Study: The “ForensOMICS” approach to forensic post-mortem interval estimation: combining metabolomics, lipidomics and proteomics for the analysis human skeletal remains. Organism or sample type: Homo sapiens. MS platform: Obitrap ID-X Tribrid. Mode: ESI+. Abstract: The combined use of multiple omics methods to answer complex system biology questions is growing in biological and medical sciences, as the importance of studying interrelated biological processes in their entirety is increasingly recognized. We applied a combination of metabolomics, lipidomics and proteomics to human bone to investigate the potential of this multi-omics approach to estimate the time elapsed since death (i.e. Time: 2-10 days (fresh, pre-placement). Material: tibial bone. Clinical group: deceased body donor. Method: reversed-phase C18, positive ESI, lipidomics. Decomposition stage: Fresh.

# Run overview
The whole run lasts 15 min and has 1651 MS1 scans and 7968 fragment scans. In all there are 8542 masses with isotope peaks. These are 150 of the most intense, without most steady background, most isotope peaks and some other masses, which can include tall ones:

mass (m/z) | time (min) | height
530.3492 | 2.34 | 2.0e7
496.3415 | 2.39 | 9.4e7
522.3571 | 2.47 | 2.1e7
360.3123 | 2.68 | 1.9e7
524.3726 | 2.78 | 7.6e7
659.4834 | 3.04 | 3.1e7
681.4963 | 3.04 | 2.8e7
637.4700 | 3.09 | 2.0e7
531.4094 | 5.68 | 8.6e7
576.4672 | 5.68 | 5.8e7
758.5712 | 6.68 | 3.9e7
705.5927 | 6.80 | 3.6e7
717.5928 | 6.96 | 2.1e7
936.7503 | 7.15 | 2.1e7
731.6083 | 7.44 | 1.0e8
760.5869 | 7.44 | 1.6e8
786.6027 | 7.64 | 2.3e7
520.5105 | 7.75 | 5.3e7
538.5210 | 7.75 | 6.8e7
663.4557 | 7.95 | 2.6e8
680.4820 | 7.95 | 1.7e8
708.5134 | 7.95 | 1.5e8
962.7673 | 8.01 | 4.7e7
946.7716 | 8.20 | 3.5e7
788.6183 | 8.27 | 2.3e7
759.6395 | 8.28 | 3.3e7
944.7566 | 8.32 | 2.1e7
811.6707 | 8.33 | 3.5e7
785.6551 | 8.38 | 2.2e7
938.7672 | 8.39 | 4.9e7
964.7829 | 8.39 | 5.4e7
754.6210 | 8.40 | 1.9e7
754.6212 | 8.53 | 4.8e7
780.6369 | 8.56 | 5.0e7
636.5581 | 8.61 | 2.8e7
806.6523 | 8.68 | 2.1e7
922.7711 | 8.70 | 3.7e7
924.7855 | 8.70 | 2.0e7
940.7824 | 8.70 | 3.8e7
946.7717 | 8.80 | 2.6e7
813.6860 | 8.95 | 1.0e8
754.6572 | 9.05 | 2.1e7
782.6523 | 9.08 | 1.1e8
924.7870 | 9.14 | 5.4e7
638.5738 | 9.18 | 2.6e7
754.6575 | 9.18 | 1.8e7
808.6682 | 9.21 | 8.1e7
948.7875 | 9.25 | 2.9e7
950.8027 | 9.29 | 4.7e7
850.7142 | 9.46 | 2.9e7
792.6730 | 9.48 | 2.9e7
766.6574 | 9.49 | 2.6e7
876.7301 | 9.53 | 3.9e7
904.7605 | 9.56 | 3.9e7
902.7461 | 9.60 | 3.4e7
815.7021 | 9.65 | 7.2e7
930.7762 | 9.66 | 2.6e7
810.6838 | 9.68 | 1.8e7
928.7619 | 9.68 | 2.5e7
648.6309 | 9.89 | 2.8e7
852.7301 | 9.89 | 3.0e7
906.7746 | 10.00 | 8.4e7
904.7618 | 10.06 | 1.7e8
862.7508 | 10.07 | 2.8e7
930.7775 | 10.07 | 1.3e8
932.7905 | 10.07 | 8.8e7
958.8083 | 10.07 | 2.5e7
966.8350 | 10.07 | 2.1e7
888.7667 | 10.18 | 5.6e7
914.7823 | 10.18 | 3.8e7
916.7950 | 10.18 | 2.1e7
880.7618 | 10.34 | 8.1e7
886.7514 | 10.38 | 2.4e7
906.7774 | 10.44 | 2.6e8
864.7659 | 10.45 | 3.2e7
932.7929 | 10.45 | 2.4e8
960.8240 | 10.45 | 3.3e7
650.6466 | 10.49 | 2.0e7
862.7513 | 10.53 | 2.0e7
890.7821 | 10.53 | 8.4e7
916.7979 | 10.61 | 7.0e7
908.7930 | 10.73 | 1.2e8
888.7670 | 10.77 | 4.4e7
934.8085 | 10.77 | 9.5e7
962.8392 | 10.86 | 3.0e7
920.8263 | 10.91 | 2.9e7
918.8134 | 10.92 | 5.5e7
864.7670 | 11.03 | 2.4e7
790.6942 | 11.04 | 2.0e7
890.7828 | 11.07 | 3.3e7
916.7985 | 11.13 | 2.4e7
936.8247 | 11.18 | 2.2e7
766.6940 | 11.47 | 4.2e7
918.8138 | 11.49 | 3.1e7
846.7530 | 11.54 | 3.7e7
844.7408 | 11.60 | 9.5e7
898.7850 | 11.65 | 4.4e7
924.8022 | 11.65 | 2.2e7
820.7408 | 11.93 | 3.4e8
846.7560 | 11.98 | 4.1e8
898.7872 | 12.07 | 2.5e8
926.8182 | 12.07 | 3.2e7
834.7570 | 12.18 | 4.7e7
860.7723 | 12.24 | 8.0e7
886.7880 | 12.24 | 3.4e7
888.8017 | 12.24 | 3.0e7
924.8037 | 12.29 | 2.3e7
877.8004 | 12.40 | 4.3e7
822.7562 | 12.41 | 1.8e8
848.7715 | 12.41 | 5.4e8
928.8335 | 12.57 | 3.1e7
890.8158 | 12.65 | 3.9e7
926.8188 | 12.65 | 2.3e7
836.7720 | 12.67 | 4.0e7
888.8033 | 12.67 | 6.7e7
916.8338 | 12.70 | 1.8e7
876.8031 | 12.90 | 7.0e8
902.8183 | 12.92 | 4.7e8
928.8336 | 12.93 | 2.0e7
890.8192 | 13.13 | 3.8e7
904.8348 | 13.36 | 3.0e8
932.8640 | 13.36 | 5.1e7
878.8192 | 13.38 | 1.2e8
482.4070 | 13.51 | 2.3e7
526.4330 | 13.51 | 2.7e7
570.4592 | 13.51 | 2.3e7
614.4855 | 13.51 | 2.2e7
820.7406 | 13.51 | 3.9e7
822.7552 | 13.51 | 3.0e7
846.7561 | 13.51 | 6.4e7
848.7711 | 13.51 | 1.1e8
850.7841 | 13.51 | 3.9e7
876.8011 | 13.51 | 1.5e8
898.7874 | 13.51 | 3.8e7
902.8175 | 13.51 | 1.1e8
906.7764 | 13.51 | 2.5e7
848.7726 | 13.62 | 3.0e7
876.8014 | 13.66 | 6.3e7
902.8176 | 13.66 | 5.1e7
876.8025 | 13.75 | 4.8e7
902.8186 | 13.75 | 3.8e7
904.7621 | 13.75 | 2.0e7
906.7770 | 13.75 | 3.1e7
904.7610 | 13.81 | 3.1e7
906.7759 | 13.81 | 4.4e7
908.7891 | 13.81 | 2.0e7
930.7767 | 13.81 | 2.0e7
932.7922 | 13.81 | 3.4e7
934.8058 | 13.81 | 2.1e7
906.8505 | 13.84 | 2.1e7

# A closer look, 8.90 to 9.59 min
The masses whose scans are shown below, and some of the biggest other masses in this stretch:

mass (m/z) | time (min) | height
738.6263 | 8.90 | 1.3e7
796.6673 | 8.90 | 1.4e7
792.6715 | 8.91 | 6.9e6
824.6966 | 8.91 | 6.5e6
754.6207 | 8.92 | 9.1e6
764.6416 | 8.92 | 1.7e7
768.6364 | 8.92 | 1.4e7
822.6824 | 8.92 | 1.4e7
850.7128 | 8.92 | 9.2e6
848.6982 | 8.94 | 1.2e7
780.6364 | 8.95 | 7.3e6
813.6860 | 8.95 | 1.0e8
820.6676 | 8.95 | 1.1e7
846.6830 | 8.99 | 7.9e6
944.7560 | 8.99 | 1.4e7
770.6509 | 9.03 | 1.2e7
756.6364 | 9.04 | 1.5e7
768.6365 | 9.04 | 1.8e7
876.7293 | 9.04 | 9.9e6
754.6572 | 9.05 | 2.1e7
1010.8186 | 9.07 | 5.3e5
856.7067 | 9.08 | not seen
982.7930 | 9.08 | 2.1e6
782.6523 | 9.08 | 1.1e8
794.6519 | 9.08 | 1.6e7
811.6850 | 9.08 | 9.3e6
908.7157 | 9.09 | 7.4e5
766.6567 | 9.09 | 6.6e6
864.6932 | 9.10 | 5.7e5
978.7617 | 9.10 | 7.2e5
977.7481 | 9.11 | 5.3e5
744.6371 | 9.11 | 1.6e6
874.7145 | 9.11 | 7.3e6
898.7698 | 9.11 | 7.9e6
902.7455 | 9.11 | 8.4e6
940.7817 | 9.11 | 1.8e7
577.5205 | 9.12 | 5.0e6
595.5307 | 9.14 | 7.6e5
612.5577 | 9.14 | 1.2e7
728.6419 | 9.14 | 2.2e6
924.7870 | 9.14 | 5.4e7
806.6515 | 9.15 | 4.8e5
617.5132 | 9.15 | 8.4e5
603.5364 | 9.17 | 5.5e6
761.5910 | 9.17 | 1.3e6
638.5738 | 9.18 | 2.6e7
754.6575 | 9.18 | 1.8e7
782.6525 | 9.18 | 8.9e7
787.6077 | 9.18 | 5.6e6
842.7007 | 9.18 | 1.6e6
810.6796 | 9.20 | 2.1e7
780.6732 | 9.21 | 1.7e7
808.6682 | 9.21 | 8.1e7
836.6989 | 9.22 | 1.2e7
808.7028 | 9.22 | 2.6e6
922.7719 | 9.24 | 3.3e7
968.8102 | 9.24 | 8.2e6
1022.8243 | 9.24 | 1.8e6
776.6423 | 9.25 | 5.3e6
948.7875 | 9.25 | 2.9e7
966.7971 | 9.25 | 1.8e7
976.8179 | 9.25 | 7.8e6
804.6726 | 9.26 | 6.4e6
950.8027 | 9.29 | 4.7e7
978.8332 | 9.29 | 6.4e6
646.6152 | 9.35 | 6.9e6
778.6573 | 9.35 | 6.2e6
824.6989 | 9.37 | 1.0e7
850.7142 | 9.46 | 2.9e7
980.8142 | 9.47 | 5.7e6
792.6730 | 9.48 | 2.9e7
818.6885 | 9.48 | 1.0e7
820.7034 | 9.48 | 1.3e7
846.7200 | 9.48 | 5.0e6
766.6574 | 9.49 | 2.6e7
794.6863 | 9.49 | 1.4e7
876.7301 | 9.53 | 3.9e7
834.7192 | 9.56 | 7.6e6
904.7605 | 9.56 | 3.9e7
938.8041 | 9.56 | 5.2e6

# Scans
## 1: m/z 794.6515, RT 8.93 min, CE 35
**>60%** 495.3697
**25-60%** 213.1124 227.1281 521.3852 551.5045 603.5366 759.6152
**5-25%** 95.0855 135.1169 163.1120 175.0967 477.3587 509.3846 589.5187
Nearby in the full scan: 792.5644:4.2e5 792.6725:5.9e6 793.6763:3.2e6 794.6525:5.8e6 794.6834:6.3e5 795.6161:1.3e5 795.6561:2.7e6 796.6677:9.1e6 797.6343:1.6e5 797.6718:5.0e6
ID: Likely formula C47H84O8 ([M+NH4]+, ion C47H88NO8+). Confidence 0.95. Class: Glycerolipids.
Fragment ions: 95.0855 = C7H11+; 163.1120 = C11H15O+; 175.0967 = C8H15O4+; 213.1124 = C11H17O4+; 227.1281 = C12H19O4+; 477.3587 = C29H49O5+; 495.3697 = C29H51O6+; 509.3846 = C30H53O6+; 521.3852 = C31H53O6+; 551.5045 = C35H67O4+; 589.5187 = C38H69O4+; 603.5366 = C39H71O4+; 759.6152 = C47H83O7+

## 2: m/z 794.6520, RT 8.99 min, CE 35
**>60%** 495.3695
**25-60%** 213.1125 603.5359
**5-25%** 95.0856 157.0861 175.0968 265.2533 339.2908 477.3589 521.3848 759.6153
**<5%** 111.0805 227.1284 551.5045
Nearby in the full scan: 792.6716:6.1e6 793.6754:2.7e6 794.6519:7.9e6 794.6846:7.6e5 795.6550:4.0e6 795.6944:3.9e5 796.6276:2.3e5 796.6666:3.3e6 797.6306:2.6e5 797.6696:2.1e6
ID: Likely formula C47H84O8 ([M+NH4]+, ion C47H88NO8+). Confidence 0.99. Class: Glycerolipids.
Fragment ions: 95.0856 = C7H11+; 111.0805 = C7H11O+; 157.0861 = C8H13O3+; 175.0968 = C8H15O4+; 213.1125 = C11H17O4+; 227.1284 = C12H19O4+; 265.2533 = C18H33O+; 339.2908 = C21H39O3+; 477.3589 = C29H49O5+; 495.3695 = C29H51O6+; 521.3848 = C31H53O6+; 603.5359 = C39H71O4+; 759.6153 = C47H83O7+

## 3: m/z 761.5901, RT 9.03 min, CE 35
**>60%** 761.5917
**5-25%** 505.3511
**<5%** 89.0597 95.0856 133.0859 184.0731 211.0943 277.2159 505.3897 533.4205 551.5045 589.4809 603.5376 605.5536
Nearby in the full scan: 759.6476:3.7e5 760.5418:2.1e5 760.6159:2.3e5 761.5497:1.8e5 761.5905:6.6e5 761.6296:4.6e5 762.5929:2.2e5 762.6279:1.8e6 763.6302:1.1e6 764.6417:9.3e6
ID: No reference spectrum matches. Formula: undetermined. By mass alone: 133.0859 C6H13O3+, 95.0856 C7H11+, 89.0597 C4H9O2+.

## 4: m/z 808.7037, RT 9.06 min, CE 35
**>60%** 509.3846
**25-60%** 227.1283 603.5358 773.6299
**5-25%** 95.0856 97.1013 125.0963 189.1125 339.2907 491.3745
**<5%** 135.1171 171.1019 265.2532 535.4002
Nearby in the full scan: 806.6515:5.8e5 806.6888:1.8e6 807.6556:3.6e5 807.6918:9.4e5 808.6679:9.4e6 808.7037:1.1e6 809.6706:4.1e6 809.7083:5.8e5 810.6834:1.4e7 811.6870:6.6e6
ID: Ion formula probably C49H94NO7+. The spectrum may be mixed.
Fragment ions: 95.0856 = C7H11+; 97.1013 = C7H13+; 125.0963 = C8H13O+; 171.1019 = C9H15O3+; 189.1125 = C9H17O4+; 227.1283 = C12H19O4+; 265.2532 = C18H33O+; 339.2907 = C21H39O3+; 509.3846 = C30H53O6+; 603.5358 = C39H71O4+

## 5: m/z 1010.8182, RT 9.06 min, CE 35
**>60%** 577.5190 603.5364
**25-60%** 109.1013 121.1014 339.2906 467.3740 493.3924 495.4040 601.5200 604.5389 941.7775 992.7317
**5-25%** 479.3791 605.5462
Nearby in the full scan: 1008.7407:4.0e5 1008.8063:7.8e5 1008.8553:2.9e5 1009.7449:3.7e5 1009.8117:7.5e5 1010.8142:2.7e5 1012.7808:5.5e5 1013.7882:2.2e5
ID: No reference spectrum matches. Formula: undetermined. By mass alone: 109.1013 C8H13+.

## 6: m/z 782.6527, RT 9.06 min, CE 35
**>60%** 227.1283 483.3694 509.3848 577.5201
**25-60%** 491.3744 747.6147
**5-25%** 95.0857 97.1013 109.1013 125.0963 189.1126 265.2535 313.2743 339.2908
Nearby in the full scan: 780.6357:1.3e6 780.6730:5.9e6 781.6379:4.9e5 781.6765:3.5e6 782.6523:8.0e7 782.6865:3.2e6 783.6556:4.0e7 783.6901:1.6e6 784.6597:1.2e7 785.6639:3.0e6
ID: Ion formula probably C46H88NO8+.
Fragment ions: 95.0857 = C7H11+; 97.1013 = C7H13+; 109.1013 = C8H13+; 125.0963 = C8H13O+; 189.1126 = C9H17O4+; 227.1283 = C12H19O4+; 265.2535 = C18H33O+; 313.2743 = C19H37O3+; 339.2908 = C21H39O3+; 483.3694 = C28H51O6+; 509.3848 = C30H53O6+; 577.5201 = C37H69O4+; 747.6147 = C46H83O7+

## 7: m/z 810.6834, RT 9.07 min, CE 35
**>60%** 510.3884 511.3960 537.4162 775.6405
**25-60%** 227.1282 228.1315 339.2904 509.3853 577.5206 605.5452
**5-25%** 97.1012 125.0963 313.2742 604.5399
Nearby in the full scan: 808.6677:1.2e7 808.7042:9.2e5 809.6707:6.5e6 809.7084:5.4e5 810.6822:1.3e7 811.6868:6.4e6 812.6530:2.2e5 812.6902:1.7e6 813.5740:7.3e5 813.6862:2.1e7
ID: Ion formula probably C48H92NO8+. Confidence 0.70.
Fragment ions: 97.1012 = C7H13+; 125.0963 = C8H13O+; 227.1282 = C12H19O4+; 313.2742 = C19H37O3+; 339.2904 = C21H39O3+; 509.3853 = C30H53O6+; 537.4162 = C32H57O6+; 577.5206 = C37H69O4+

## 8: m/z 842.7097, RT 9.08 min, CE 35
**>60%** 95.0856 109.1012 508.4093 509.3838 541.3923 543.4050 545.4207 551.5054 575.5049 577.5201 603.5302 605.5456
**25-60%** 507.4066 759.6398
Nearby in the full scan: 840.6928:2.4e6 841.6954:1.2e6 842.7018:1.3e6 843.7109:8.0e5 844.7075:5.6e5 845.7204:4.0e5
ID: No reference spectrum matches. Formula: undetermined. By mass alone: 109.1012 C8H13+, 95.0856 C7H11+.

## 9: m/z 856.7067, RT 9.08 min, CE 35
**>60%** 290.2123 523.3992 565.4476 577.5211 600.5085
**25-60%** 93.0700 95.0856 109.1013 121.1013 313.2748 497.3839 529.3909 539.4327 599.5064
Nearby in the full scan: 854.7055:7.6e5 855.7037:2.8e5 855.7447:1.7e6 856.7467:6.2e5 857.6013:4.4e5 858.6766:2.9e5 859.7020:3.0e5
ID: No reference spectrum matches. Formula: undetermined. By mass alone: 109.1013 C8H13+, 95.0856 C7H11+, 93.0700 C7H9+.

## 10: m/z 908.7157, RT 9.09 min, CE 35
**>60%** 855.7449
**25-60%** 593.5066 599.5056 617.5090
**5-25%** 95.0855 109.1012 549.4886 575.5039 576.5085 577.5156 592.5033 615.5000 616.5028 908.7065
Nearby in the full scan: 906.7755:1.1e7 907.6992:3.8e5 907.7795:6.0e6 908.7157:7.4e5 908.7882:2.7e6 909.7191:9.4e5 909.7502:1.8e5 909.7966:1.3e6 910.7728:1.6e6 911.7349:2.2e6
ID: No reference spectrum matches. Formula: undetermined. By mass alone: 109.1012 C8H13+, 95.0855 C7H11+. The spectrum may be mixed.

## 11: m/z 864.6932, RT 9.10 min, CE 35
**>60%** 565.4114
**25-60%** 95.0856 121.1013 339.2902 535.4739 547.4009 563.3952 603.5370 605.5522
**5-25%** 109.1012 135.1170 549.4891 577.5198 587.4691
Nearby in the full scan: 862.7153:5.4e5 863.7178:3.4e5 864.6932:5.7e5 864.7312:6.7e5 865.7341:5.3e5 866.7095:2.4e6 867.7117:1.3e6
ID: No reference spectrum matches. Formula: undetermined. By mass alone: 109.1012 C8H13+, 95.0856 C7H11+. The spectrum may be mixed.

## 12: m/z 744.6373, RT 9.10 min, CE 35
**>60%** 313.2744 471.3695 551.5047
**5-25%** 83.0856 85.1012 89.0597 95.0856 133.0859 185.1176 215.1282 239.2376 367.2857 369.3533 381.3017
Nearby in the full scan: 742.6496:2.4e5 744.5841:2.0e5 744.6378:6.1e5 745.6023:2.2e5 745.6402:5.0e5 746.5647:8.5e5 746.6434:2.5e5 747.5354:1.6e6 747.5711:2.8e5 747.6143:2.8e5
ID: [M+NH4]+ of C43H82O8; a weak lead is CCCCCCCCCCCCCCCC(=O)OC(CO)COCC(COC(=O)CCCC)OC(=O)CCCCCCCCCCCCCCC or something close to it. Confidence 0.52. Class: Glycerolipids.
Fragment ions: 83.0856 = C6H11+; 85.1012 = C6H13+; 95.0856 = C7H11+; 185.1176 = C10H17O3+; 215.1282 = C11H19O4+; 239.2376 = C16H31O+; 313.2744 = C19H37O3+; 367.2857 = C22H39O4+; 369.3533 = C27H45+; 381.3017 = C23H41O4+; 471.3695 = C27H51O6+; 551.5047 = C35H67O4+

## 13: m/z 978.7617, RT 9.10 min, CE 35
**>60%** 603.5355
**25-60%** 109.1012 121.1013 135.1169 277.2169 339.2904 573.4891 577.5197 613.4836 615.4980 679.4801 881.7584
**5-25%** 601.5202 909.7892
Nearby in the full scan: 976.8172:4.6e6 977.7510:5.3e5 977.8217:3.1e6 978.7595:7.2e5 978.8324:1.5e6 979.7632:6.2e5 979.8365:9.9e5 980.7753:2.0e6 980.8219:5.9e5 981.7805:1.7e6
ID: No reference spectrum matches. Formula: undetermined. By mass alone: 109.1012 C8H13+. The spectrum may be mixed.

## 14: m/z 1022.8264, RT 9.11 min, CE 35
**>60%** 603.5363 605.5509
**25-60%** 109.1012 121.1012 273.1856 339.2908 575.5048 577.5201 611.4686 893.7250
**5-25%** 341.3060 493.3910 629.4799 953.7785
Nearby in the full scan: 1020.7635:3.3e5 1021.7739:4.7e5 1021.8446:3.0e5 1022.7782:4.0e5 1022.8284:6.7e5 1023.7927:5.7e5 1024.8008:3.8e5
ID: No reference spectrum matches. Formula: undetermined. By mass alone: 109.1012 C8H13+.

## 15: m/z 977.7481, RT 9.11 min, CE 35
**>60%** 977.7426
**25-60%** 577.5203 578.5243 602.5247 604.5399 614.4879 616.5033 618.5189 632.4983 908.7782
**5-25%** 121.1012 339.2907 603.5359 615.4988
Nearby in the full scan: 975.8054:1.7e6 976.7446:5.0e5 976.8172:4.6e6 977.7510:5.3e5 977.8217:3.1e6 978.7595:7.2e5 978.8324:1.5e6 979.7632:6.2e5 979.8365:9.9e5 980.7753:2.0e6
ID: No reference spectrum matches. Formula: undetermined. The spectrum may be mixed.

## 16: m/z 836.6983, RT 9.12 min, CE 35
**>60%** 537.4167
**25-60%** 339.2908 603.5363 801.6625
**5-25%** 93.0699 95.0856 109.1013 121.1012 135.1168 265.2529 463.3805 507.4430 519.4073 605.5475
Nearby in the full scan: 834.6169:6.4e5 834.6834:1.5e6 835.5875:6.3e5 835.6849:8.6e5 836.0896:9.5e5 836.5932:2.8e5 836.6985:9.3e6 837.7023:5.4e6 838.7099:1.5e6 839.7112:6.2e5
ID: Ion formula probably C50H94NO8+.
Fragment ions: 93.0699 = C7H9+; 95.0856 = C7H11+; 109.1013 = C8H13+; 265.2529 = C18H33O+; 339.2908 = C21H39O3+; 463.3805 = C29H51O4+; 507.4430 = C32H59O4+; 537.4167 = C32H57O6+; 603.5363 = C39H71O4+; 801.6625 = C50H89O7+

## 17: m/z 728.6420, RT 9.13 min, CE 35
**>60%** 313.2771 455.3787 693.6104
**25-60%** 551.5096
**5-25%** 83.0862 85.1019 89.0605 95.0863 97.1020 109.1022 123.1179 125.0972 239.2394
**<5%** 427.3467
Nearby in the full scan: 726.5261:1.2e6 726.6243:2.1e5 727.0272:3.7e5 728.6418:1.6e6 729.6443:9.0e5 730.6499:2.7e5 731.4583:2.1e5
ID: Composition C43H86NO7+; not identified further.

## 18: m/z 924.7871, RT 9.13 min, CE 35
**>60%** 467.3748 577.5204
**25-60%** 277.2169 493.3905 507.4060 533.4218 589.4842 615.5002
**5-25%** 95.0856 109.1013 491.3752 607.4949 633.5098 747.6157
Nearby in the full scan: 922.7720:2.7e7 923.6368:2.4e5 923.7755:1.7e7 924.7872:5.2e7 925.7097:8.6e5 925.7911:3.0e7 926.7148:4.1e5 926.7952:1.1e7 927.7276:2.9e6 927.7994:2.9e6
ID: Ion formula probably C55H106NO9+.
Fragment ions: 95.0856 = C7H11+; 109.1013 = C8H13+; 277.2169 = C18H29O2+; 467.3748 = C28H51O5+; 491.3752 = C30H51O5+; 493.3905 = C30H53O5+; 507.4060 = C31H55O5+; 577.5204 = C37H69O4+; 607.4949 = C37H67O6+

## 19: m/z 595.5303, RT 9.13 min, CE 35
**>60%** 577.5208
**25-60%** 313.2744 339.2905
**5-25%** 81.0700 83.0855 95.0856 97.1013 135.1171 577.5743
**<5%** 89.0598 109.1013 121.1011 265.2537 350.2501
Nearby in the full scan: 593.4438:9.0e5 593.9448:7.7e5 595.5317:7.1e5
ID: Likely formula C37H70O5 ([M+H]+, ion C37H71O5+). Confidence 0.99. Class: Glycerolipids.
Fragment ions: 81.0700 = C6H9+; 83.0855 = C6H11+; 95.0856 = C7H11+; 97.1013 = C7H13+; 109.1013 = C8H13+; 265.2537 = C18H33O+; 313.2744 = C19H37O3+; 339.2905 = C21H39O3+; 577.5208 = C37H69O4+

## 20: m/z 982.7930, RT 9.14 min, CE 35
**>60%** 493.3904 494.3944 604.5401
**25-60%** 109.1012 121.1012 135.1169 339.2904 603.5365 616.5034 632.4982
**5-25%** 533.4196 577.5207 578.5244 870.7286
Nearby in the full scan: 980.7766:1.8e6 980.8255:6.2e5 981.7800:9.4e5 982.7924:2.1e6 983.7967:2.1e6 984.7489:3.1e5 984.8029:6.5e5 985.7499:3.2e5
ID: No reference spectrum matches. Formula: undetermined. By mass alone: 109.1012 C8H13+.

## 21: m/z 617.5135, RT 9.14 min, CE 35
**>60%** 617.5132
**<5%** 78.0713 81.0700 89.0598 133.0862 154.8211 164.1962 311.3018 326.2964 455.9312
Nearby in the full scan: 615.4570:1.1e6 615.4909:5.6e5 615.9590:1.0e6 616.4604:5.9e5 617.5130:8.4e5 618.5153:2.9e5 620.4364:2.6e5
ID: Ion formula probably C37H70NaO5+.
Fragment ions: 81.0700 = C6H9+; 326.2964 = C24H38+•; 617.5132 = C37H70NaO5+ precursor

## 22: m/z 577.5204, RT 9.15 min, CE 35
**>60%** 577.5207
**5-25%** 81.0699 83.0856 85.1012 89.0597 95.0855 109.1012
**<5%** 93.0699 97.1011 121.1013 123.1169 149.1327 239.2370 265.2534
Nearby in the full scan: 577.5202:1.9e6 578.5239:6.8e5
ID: Appears at about the same time as scan 19, and together they fit one molecule, C37H70O5, as [M+H]+ there and [M+H-H2O]+ here. That would make the ion C37H69O4+.
Fragment ions: 81.0699 = C6H9+; 83.0856 = C6H11+; 85.1012 = C6H13+; 93.0699 = C7H9+; 95.0855 = C7H11+; 97.1011 = C7H13+; 109.1012 = C8H13+; 123.1169 = C9H15+; 149.1327 = C11H17+; 239.2370 = C16H31O+; 265.2534 = C18H33O+; 577.5207 = C37H69O4+ precursor

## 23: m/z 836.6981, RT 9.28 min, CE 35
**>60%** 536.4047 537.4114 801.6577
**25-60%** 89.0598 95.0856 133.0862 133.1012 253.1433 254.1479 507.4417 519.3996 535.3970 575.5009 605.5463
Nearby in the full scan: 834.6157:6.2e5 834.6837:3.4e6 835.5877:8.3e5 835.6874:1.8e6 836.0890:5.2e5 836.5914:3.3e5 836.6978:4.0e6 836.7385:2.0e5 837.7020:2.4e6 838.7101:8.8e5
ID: Composition C50H94NO8+; not identified further. Confidence 0.92. Class: Glycerolipids.
Fragment ions: 95.0856 = C7H11+; 133.1012 = C10H13+; 253.1433 = C14H21O4+; 507.4417 = C32H59O4+; 801.6577 = C50H89O7+

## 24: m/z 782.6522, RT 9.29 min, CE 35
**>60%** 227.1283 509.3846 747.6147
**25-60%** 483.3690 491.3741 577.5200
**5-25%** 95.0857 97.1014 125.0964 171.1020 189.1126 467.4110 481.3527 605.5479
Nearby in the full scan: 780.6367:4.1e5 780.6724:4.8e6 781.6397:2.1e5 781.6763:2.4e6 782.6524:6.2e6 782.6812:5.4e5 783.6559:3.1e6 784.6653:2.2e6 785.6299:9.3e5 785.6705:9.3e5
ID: Ion formula probably C46H88NO8+.
Fragment ions: 95.0857 = C7H11+; 97.1014 = C7H13+; 125.0964 = C8H13O+; 171.1020 = C9H15O3+; 189.1126 = C9H17O4+; 227.1283 = C12H19O4+; 467.4110 = C29H55O4+; 481.3527 = C28H49O6+; 483.3690 = C28H51O6+; 509.3846 = C30H53O6+; 577.5200 = C37H69O4+; 747.6147 = C46H83O7+

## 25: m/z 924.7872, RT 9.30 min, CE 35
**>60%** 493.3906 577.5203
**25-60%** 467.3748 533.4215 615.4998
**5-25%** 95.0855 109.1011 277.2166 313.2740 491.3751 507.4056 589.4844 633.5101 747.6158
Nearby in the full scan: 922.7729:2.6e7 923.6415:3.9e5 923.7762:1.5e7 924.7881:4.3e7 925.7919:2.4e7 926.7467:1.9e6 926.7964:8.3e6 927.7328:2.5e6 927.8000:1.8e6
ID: Ion formula probably C55H106NO9+.
Fragment ions: 95.0855 = C7H11+; 109.1011 = C8H13+; 277.2166 = C18H29O2+; 313.2740 = C19H37O3+; 467.3748 = C28H51O5+; 491.3751 = C30H51O5+; 493.3906 = C30H53O5+; 507.4056 = C31H55O5+; 577.5203 = C37H69O4+

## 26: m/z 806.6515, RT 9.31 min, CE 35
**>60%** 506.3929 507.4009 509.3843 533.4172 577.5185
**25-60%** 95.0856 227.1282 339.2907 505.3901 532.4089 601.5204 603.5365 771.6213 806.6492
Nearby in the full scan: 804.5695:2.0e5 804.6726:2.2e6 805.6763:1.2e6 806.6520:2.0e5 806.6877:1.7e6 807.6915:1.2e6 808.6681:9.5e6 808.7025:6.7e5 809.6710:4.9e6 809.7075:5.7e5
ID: Likely the lipid HexCer 40:1;O2 (C46H89NO8, [M+Na]+). This ion alone may not settle the call. Confidence 0.87. The spectrum may be mixed.
Fragment ions: 95.0856 = C7H11+; 227.1282 = C12H19O4+; 339.2907 = C21H39O3+; 507.4009 = C29H56NaO5+; 509.3843 = C30H53O6+; 533.4172 = C31H58NaO5+; 603.5365 = C39H71O4+; 806.6492 = C46H89NNaO8+ precursor

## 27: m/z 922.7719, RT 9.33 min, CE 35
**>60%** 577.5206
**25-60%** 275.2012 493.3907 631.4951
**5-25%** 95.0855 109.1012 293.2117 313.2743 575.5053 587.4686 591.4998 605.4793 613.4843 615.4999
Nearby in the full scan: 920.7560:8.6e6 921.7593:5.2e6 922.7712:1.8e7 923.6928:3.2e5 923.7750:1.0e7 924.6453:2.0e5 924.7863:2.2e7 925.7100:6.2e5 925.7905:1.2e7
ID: Likely formula C55H100O9 ([M+NH4]+, ion C55H104NO9+). Confidence 0.81. Class: Glycerolipids.
Fragment ions: 95.0855 = C7H11+; 109.1012 = C8H13+; 275.2012 = C18H27O2+; 293.2117 = C18H29O3+; 313.2743 = C19H37O3+; 493.3907 = C30H53O5+; 575.5053 = C37H67O4+; 577.5206 = C37H69O4+; 591.4998 = C37H67O5+; 605.4793 = C37H65O6+

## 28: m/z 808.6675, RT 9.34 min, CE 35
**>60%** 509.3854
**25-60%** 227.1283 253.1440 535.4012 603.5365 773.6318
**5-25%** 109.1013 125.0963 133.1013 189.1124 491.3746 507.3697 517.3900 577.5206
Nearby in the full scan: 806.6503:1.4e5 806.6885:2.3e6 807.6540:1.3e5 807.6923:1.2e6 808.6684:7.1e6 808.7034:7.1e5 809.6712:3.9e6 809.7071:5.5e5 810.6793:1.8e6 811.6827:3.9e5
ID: Ion formula probably C48H90NO8+.
Fragment ions: 109.1013 = C8H13+; 125.0963 = C8H13O+; 133.1013 = C10H13+; 189.1124 = C9H17O4+; 227.1283 = C12H19O4+; 253.1440 = C14H21O4+; 491.3746 = C30H51O5+; 507.3697 = C30H51O6+; 509.3854 = C30H53O6+; 535.4012 = C32H55O6+; 577.5206 = C37H69O4+; 603.5365 = C39H71O4+; 773.6318 = C48H85O7+

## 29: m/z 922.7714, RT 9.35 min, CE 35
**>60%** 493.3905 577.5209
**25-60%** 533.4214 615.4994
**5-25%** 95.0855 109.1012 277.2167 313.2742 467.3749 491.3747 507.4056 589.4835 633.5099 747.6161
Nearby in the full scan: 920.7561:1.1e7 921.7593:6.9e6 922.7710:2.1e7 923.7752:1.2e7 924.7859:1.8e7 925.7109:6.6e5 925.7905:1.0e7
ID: Ion formula probably C55H104NO9+.
Fragment ions: 95.0855 = C7H11+; 109.1012 = C8H13+; 277.2167 = C18H29O2+; 313.2742 = C19H37O3+; 467.3749 = C28H51O5+; 491.3747 = C30H51O5+; 493.3905 = C30H53O5+; 507.4056 = C31H55O5+; 533.4214 = C33H57O5+; 577.5209 = C37H69O4+; 589.4835 = C37H65O5+; 633.5099 = C39H69O6+; 747.6161 = C46H83O7+

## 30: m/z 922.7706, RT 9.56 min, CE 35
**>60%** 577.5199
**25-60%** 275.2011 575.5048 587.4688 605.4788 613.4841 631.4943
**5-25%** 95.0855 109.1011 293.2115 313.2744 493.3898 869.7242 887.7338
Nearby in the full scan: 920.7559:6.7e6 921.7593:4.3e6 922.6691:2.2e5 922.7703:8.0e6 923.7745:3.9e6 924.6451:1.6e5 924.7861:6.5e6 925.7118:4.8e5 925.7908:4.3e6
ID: Likely formula C55H100O9 ([M+NH4]+, ion C55H104NO9+). Confidence 0.81. Class: Glycerolipids.
Fragment ions: 95.0855 = C7H11+; 109.1011 = C8H13+; 275.2011 = C18H27O2+; 293.2115 = C18H29O3+; 313.2744 = C19H37O3+; 493.3898 = C30H53O5+; 575.5048 = C37H67O4+; 577.5199 = C37H69O4+; 605.4788 = C37H65O6+; 869.7242 = C55H97O7+; 887.7338 = C55H99O8+

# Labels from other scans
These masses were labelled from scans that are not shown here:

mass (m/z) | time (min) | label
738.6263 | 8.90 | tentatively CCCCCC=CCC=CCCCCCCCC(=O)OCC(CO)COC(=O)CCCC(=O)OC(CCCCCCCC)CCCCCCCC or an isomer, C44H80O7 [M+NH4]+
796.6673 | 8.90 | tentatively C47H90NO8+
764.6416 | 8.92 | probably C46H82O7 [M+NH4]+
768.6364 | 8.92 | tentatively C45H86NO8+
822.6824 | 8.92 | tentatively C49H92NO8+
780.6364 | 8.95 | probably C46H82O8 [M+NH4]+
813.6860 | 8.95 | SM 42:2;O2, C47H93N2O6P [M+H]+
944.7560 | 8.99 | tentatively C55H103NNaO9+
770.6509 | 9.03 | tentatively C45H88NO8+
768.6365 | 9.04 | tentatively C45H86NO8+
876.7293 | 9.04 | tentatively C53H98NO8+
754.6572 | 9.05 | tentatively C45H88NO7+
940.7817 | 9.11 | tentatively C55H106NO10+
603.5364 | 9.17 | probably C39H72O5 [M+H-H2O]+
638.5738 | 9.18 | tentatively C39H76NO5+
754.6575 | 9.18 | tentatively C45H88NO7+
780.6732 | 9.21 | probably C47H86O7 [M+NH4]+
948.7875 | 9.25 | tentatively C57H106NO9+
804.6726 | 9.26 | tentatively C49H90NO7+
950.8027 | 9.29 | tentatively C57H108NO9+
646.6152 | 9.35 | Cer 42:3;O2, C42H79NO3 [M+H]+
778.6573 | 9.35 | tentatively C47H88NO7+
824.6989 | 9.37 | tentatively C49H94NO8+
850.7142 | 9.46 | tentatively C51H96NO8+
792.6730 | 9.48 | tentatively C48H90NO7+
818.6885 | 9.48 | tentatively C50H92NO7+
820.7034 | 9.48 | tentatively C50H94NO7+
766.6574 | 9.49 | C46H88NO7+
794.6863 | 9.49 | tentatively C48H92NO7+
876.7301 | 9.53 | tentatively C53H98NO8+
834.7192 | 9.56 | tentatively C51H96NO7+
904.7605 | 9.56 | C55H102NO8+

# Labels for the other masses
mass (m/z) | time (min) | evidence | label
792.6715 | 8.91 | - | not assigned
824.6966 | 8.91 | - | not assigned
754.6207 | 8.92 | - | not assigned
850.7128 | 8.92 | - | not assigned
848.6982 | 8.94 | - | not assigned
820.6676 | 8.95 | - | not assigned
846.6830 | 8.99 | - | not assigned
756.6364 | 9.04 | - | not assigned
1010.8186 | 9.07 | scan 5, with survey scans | probably an isotope peak of 1009.8101
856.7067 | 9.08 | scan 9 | not assigned
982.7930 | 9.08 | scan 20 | not assigned
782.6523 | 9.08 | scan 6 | tentatively C46H88NO8+
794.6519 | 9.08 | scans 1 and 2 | probably C47H84O8 [M+NH4]+
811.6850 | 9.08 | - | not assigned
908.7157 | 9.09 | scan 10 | not assigned
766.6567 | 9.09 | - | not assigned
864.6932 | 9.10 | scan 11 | not assigned
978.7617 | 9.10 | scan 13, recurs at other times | not assigned (perhaps background, or a peak's tail)
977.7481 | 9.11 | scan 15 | not assigned
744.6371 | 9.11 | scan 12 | tentatively CCCCCCCCCCCCCCCC(=O)OC(CO)COCC(COC(=O)CCCC)OC(=O)CCCCCCCCCCCCCCC or an isomer, C43H82O8 [M+NH4]+
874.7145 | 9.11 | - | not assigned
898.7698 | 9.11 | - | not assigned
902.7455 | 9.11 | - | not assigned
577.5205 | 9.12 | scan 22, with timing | probably [M+H-H2O]+ of the molecule that gives 595.5307 (C37H70O5)
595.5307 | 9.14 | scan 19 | probably C37H70O5 [M+H]+
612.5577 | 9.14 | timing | probably [M+NH4]+ of the molecule that gives 595.5307 (C37H70O5)
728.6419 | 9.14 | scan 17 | probably C43H86NO7+
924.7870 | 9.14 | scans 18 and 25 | tentatively C55H106NO9+
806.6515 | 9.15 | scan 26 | likely HexCer 40:1;O2, C46H89NO8 [M+Na]+ (the spectrum may be mixed)
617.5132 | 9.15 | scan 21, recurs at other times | tentatively C37H70NaO5+ (perhaps background, or a peak's tail)
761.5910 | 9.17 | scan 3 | not assigned
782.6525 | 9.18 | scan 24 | tentatively C46H88NO8+
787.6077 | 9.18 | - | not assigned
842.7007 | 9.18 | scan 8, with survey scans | probably an isotope peak of 840.6935
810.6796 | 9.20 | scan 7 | tentatively C48H92NO8+
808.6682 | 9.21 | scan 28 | tentatively C48H90NO8+
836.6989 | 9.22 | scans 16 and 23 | tentatively C50H94NO8+
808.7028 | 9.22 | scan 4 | tentatively C49H94NO7+ (the spectrum may be mixed)
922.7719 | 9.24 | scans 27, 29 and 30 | probably C55H100O9 [M+NH4]+
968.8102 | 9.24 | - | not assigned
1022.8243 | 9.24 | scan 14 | not assigned
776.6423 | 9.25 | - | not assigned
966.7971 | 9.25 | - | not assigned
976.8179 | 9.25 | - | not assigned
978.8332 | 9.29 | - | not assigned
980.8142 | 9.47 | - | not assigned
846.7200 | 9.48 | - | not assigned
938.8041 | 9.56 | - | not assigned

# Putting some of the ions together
- At 9.14 min, 3 masses probably come from one molecule, C37H70O5: 595.5307 [M+H]+, 612.5577 [M+NH4]+ and 577.5205 [M+H-H2O]+.